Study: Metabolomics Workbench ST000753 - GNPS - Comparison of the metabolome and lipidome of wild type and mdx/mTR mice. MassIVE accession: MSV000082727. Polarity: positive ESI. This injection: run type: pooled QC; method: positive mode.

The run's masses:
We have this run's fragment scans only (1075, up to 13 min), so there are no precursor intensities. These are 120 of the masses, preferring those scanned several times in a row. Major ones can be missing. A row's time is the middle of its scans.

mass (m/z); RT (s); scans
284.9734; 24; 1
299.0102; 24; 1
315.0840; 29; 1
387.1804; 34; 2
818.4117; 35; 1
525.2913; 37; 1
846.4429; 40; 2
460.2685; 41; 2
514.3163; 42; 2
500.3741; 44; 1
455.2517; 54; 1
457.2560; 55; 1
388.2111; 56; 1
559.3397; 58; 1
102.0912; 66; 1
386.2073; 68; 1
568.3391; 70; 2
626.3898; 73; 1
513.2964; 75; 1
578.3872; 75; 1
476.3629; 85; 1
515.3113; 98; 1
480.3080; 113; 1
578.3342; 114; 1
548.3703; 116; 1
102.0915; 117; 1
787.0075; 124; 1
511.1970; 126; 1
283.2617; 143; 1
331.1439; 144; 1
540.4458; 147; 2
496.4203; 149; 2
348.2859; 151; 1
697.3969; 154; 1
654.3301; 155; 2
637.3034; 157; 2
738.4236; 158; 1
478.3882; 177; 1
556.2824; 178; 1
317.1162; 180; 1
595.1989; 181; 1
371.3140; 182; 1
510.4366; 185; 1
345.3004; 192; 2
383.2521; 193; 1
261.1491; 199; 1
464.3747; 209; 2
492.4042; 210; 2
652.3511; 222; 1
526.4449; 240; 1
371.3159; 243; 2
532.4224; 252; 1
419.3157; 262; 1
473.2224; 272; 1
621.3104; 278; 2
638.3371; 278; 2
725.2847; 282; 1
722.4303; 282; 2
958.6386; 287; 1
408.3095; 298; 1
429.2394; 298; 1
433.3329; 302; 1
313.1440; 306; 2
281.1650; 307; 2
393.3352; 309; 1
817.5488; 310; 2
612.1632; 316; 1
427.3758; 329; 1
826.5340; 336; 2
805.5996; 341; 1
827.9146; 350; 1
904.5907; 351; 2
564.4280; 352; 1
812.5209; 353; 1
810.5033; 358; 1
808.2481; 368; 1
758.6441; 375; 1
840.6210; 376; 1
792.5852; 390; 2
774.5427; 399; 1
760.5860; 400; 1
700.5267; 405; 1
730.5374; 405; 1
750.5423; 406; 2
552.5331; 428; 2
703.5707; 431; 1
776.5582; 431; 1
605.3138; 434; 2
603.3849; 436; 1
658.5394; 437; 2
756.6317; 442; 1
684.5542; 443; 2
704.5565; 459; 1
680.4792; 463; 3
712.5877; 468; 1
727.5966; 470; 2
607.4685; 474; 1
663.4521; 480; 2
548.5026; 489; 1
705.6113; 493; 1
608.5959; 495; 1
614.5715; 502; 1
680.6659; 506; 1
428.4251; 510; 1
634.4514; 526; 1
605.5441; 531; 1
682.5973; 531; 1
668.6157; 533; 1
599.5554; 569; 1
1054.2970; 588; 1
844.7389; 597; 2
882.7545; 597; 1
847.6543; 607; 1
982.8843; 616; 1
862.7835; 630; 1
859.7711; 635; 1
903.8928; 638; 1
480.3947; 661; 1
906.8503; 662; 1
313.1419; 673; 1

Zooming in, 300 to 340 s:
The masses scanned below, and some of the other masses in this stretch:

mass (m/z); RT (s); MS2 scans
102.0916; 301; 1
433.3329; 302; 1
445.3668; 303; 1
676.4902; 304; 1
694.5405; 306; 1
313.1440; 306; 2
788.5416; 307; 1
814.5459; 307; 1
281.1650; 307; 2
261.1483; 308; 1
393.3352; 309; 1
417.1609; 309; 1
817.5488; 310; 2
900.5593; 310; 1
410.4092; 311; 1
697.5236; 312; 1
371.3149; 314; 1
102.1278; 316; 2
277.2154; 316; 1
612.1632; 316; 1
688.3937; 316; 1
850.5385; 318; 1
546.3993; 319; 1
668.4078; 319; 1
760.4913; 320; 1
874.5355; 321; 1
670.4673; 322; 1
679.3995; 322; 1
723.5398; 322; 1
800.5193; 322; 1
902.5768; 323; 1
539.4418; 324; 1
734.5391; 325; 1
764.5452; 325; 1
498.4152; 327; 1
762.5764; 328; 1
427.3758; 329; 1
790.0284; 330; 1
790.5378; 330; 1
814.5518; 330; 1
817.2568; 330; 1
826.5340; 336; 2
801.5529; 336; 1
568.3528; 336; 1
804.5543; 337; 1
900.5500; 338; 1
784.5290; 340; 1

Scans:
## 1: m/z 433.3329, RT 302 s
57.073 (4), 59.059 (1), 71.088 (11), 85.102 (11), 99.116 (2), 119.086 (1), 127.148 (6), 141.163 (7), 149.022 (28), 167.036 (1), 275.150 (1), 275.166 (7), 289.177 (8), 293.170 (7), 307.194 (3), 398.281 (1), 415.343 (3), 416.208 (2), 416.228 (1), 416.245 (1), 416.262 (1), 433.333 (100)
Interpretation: Ion formula C27H45O4+; adduct and structure open. A better scan would help confirm this.

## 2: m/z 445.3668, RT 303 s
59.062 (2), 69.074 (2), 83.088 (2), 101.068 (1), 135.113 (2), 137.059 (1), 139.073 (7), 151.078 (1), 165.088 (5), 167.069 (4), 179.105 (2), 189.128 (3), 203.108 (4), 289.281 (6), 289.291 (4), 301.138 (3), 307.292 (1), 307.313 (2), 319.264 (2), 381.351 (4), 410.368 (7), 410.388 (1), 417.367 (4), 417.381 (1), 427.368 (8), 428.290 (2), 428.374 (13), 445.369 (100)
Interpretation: Best ion formula, uncertain: C29H49O3+. A better scan would help confirm this.

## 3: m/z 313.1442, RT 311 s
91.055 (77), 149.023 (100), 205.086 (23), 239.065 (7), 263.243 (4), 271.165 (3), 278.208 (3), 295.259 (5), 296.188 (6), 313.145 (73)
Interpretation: Formula candidates: C19H21O4+, score 0.70. If right, neutral C19H20O4, [M+H]+. Under C19H21O4+: fragment formulas: 205.086 C12H13O3+, 149.023 C8H5O3+, 91.055 C7H7+. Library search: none.

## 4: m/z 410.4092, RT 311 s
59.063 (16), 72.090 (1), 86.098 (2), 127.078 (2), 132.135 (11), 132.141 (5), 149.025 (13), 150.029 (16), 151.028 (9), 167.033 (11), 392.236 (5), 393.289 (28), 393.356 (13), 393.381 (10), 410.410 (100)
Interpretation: Mass differences fit NH3 to 393.381. Fragments with one fitting formula: 150.029 C6H4N3O2+. Formula: undetermined. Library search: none.

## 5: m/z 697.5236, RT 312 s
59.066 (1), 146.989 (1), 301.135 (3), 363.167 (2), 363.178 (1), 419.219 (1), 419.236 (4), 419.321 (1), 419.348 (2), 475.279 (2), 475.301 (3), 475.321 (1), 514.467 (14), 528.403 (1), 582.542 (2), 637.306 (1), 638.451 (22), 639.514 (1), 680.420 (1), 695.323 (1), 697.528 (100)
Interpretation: Probably SM 32:1;O2, C37H75N2O6P, as [M+Na]+.
Peaks: 638.451 C34H66NNaO6P+ loss of C3H9N; 697.528 precursor

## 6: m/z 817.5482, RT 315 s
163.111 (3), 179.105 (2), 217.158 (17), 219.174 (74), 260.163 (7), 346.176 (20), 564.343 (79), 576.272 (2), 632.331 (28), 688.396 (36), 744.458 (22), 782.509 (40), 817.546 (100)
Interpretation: Ion C48H73N4O7+, likely [M+NH4]+ of C48H69N3O7; structure open. Class: Benzene and substituted derivatives.
Possible structures for C48H69N3O7 [M+NH4]+ (probability): CC(C)(C)c1cc(Cn2c(=O)n(Cc3cc(C(C)(C)C)c(O)c(C(C)(C)C)c3)c(=O)n(C(O)c3cc(C(C)(C)C)c(O)c(C(C)(C)C)c3)c2=O)cc(C(C)(C)C)c1O (in silico) (0.12); CC(C)(C)c1cc(Cn2c(=O)n(Cc3cc(C(C)(C)C)c(O)c(C(C)(C)C)c3)c(=O)n(Cc3cc(C(C)(C)C)c(O)c(C(C)(C)CO)c3)c2=O)cc(C(C)(C)C)c1O (in silico) (0.04); not listed (0.84)
Peaks: 217.158 C15H21O+; 219.174 C15H23O+; 260.163 C16H22NO2+; 346.176 C18H24N3O4+; 564.343 C33H46N3O5+; 632.331 C36H46N3O7+ loss of C12H27N; 688.396 C40H54N3O7+ loss of C8H19N; 744.458 C44H62N3O7+ loss of C4H11N; 782.509 C48H68N3O6+ loss of H2O + NH3; 817.546 precursor

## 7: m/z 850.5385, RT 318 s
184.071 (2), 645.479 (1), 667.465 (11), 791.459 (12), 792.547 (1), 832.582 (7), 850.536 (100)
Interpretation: Ion C48H78NNaO8P+, likely [M+Na]+ of C48H78NO8P; structure open. Class: Glycerophospholipids.
Peaks: 791.459 C45H69NaO8P+ loss of C3H9N; 850.536 precursor

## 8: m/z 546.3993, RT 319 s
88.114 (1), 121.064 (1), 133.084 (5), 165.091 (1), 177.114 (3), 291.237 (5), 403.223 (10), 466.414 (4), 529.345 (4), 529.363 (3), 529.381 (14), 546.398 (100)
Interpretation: Best ion formula, uncertain: C29H56NO8+. This spectrum alone may not be enough to confirm it.

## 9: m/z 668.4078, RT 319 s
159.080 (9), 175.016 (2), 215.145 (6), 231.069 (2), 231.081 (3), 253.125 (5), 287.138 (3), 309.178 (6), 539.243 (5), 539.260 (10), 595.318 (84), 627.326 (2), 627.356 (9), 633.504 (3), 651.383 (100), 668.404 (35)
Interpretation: Mass differences fit NH3 to 651.383. Formula candidates: C34H58N3O10+, score 0.17. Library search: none.

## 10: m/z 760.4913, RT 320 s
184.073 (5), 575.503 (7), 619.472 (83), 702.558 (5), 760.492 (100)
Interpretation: Best ion formula, uncertain: C43H71NO8P+. Class: Glycerophospholipids.
Peaks: 184.073 C5H15NO4P+; 575.503 C37H67O4+ loss of C6H4NO4P; 619.472 C41H63O4+ loss of C2H8NO4P; 760.492 precursor

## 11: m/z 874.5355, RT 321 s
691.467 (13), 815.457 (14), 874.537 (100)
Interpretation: Best ion formula, uncertain: C43H82NNaO13P+. This ion alone may not settle the call.

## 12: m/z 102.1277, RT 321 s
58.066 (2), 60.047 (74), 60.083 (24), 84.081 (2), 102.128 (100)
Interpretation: Best ion formula, uncertain: C6H16N+.

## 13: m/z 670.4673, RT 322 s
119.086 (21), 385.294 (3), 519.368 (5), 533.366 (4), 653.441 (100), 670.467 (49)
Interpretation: Ion C40H64NO7+, likely [M+NH4]+ of C40H60O7; structure open.
Peaks: 119.086 C9H11+; 519.368 C31H51O6+ loss of C9H13NO; 653.441 C40H61O7+ loss of NH3; 670.467 precursor

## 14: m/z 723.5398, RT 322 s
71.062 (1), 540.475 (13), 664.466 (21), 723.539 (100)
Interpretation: A weak lead: SM 34:2;O2, C39H77N2O6P, [M+Na]+.
Peaks: 664.466 C36H68NNaO6P+ loss of C3H9N; 723.539 precursor

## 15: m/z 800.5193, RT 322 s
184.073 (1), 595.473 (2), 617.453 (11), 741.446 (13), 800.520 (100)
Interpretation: A weak lead: PC 36:6, C44H76NO8P, [M+Na]+.
Peaks: 741.446 C41H67NaO8P+ loss of C3H9N; 800.520 precursor

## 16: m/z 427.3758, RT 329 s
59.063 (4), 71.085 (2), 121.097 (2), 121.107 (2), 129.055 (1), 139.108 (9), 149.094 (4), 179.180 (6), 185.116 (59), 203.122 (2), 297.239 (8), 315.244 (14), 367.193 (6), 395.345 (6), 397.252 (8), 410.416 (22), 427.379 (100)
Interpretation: Best ion formula, uncertain: C26H51O4+.

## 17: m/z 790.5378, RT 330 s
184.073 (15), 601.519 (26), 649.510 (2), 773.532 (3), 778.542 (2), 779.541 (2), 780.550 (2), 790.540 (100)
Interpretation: Best ion formula, uncertain: C45H77NO8P+. Class: Glycerophospholipids.
Peaks: 184.073 C5H15NO4P+; 601.519 C39H69O4+ loss of C6H8NO4P; 773.532 C45H76NO7P+•; 790.540 precursor

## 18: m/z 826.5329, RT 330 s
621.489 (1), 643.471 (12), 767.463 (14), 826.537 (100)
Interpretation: Ion C46H78NNaO8P+, likely [M+Na]+ of C46H78NO8P; structure open. Class: Glycerophospholipids.
Peaks: 767.463 C43H69NaO8P+ loss of C3H9N; 826.537 precursor

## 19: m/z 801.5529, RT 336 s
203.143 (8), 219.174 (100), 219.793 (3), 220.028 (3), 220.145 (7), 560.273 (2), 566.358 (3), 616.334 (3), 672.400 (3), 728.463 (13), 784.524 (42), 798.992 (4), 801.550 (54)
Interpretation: Tentatively Irganox 3114, CC(C)(C)c1cc(Cn2c(=O)n(Cc3cc(C(C)(C)C)c(O)c(C(C)(C)C)c3)c(=O)n(Cc3cc(C(C)(C)C)c(O)c(C(C)(C)C)c3)c2=O)cc(C(C)(C)C)c1O (C48H69N3O6, [M+NH4]+). Class: Benzene and substituted derivatives.
Possible structures for C48H69N3O6 [M+NH4]+ (probability): Irganox 3114, CC(C)(C)c1cc(Cn2c(=O)n(Cc3cc(C(C)(C)C)c(O)c(C(C)(C)C)c3)c(=O)n(Cc3cc(C(C)(C)C)c(O)c(C(C)(C)C)c3)c2=O)cc(C(C)(C)C)c1O (0.66); not listed (0.34)
Peaks: 203.143 C14H19O+; 219.174 C15H23O+; 220.145 C12H18N3O+; 728.463 C44H62N3O6+ loss of C4H11N; 784.524 C48H70N3O6+ loss of NH3; 801.550 precursor

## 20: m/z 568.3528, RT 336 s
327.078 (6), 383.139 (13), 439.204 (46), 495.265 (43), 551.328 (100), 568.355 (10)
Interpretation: Ion C34H51NO4P+, likely [M+NH4]+ of C34H47O4P; structure open.
Possible structures for C34H47O4P [M+NH4]+ (probability): bis(2,4-ditert-butylphenyl) phenyl phosphate, CC(C)(C)c1ccc(OP(=O)(Oc2ccccc2)Oc2ccc(C(C)(C)C)cc2C(C)(C)C)c(C(C)(C)C)c1 (0.22); CC(C)(C)c1ccc(OP(=O)(Oc2ccc(C(C)(C)C)cc2)Oc2ccc(C(C)(C)C)cc2C(C)(C)C)cc1 (in silico) (0.12); not listed (0.66)
Peaks: 327.078 C18H16O4P+; 383.139 C22H24O4P+ loss of C12H27N; 439.204 C26H32O4P+ loss of C8H19N; 495.265 C30H40O4P+ loss of C4H11N; 551.328 C34H48O4P+ loss of NH3; 568.355 precursor

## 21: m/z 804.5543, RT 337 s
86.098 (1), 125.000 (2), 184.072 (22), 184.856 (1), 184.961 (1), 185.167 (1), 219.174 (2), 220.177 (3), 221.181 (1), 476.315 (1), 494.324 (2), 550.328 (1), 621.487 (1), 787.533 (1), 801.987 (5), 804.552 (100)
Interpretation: Comes out with scan 18, and together they fit one molecule, C46H78NO8P, as [M+Na]+ there and [M+H]+ here. Level 3: PC 38:7 | C46H78NO8P | [M+H]+.
Peaks: 125.000 C2H6O4P+; 184.072 C5H15NO4P+; 219.174 C15H23O+; 804.552 precursor

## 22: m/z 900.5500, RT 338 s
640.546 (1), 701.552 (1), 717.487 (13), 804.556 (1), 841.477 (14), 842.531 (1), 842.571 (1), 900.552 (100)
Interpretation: Probably PC 44:12, C52H80NO8P, as [M+Na]+.
Peaks: 841.477 C49H71NaO8P+ loss of C3H9N; 900.552 precursor

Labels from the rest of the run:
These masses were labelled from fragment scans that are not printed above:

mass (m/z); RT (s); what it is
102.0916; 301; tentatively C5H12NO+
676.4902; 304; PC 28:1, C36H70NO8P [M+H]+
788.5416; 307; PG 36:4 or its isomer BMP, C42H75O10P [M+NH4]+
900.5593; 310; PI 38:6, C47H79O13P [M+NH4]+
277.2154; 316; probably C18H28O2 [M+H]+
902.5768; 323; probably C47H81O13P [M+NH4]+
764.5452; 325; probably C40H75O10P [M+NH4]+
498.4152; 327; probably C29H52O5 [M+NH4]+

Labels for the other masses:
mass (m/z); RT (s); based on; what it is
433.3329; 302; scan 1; probably C27H45O4+
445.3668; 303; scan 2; tentatively C29H49O3+
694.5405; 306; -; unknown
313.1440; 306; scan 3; unknown
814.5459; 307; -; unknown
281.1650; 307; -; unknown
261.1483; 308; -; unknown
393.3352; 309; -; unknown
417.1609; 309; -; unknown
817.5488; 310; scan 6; probably C48H69N3O7 [M+NH4]+
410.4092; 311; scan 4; unknown
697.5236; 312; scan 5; likely SM 32:1;O2, C37H75N2O6P [M+Na]+
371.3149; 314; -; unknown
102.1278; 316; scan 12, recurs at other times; tentatively C6H16N+ (perhaps background, or a peak's tail)
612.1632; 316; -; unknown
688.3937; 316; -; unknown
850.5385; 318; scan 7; probably C48H78NO8P [M+Na]+
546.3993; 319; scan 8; tentatively C29H56NO8+
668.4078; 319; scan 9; unknown
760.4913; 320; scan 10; tentatively C43H71NO8P+
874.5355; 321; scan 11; tentatively C43H82NNaO13P+
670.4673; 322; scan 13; probably C40H60O7 [M+NH4]+
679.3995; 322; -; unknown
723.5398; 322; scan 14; tentatively SM 34:2;O2, C39H77N2O6P [M+Na]+
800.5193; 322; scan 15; tentatively PC 36:6, C44H76NO8P [M+Na]+
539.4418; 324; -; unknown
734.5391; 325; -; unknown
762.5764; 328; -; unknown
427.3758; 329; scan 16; tentatively C26H51O4+
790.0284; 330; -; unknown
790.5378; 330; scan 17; tentatively C45H77NO8P+
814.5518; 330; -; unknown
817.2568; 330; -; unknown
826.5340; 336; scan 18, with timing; probably [M+Na]+ of the molecule that gives 804.5543 (PC 38:7)
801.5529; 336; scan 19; tentatively Irganox 3114, C48H69N3O6 [M+NH4]+, usually a lab contaminant
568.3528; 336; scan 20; probably C34H47O4P [M+NH4]+
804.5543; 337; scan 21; PC 38:7, C46H78NO8P [M+H]+
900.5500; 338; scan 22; likely PC 44:12, C52H80NO8P [M+Na]+
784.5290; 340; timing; probably [M+H]+ of the molecule that gives 801.5529 (tentatively Irganox 3114), usually a lab contaminant

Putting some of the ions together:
- At 336 s, 2 masses probably come from one molecule, tentatively Irganox 3114 (C48H69N3O6), usually a lab contaminant: 801.5529 [M+NH4]+ and 784.5290 [M+H]+.
- At 337 s, 2 masses probably come from one molecule, PC 38:7 (C46H78NO8P): 804.5543 [M+H]+ and 826.5340 [M+Na]+.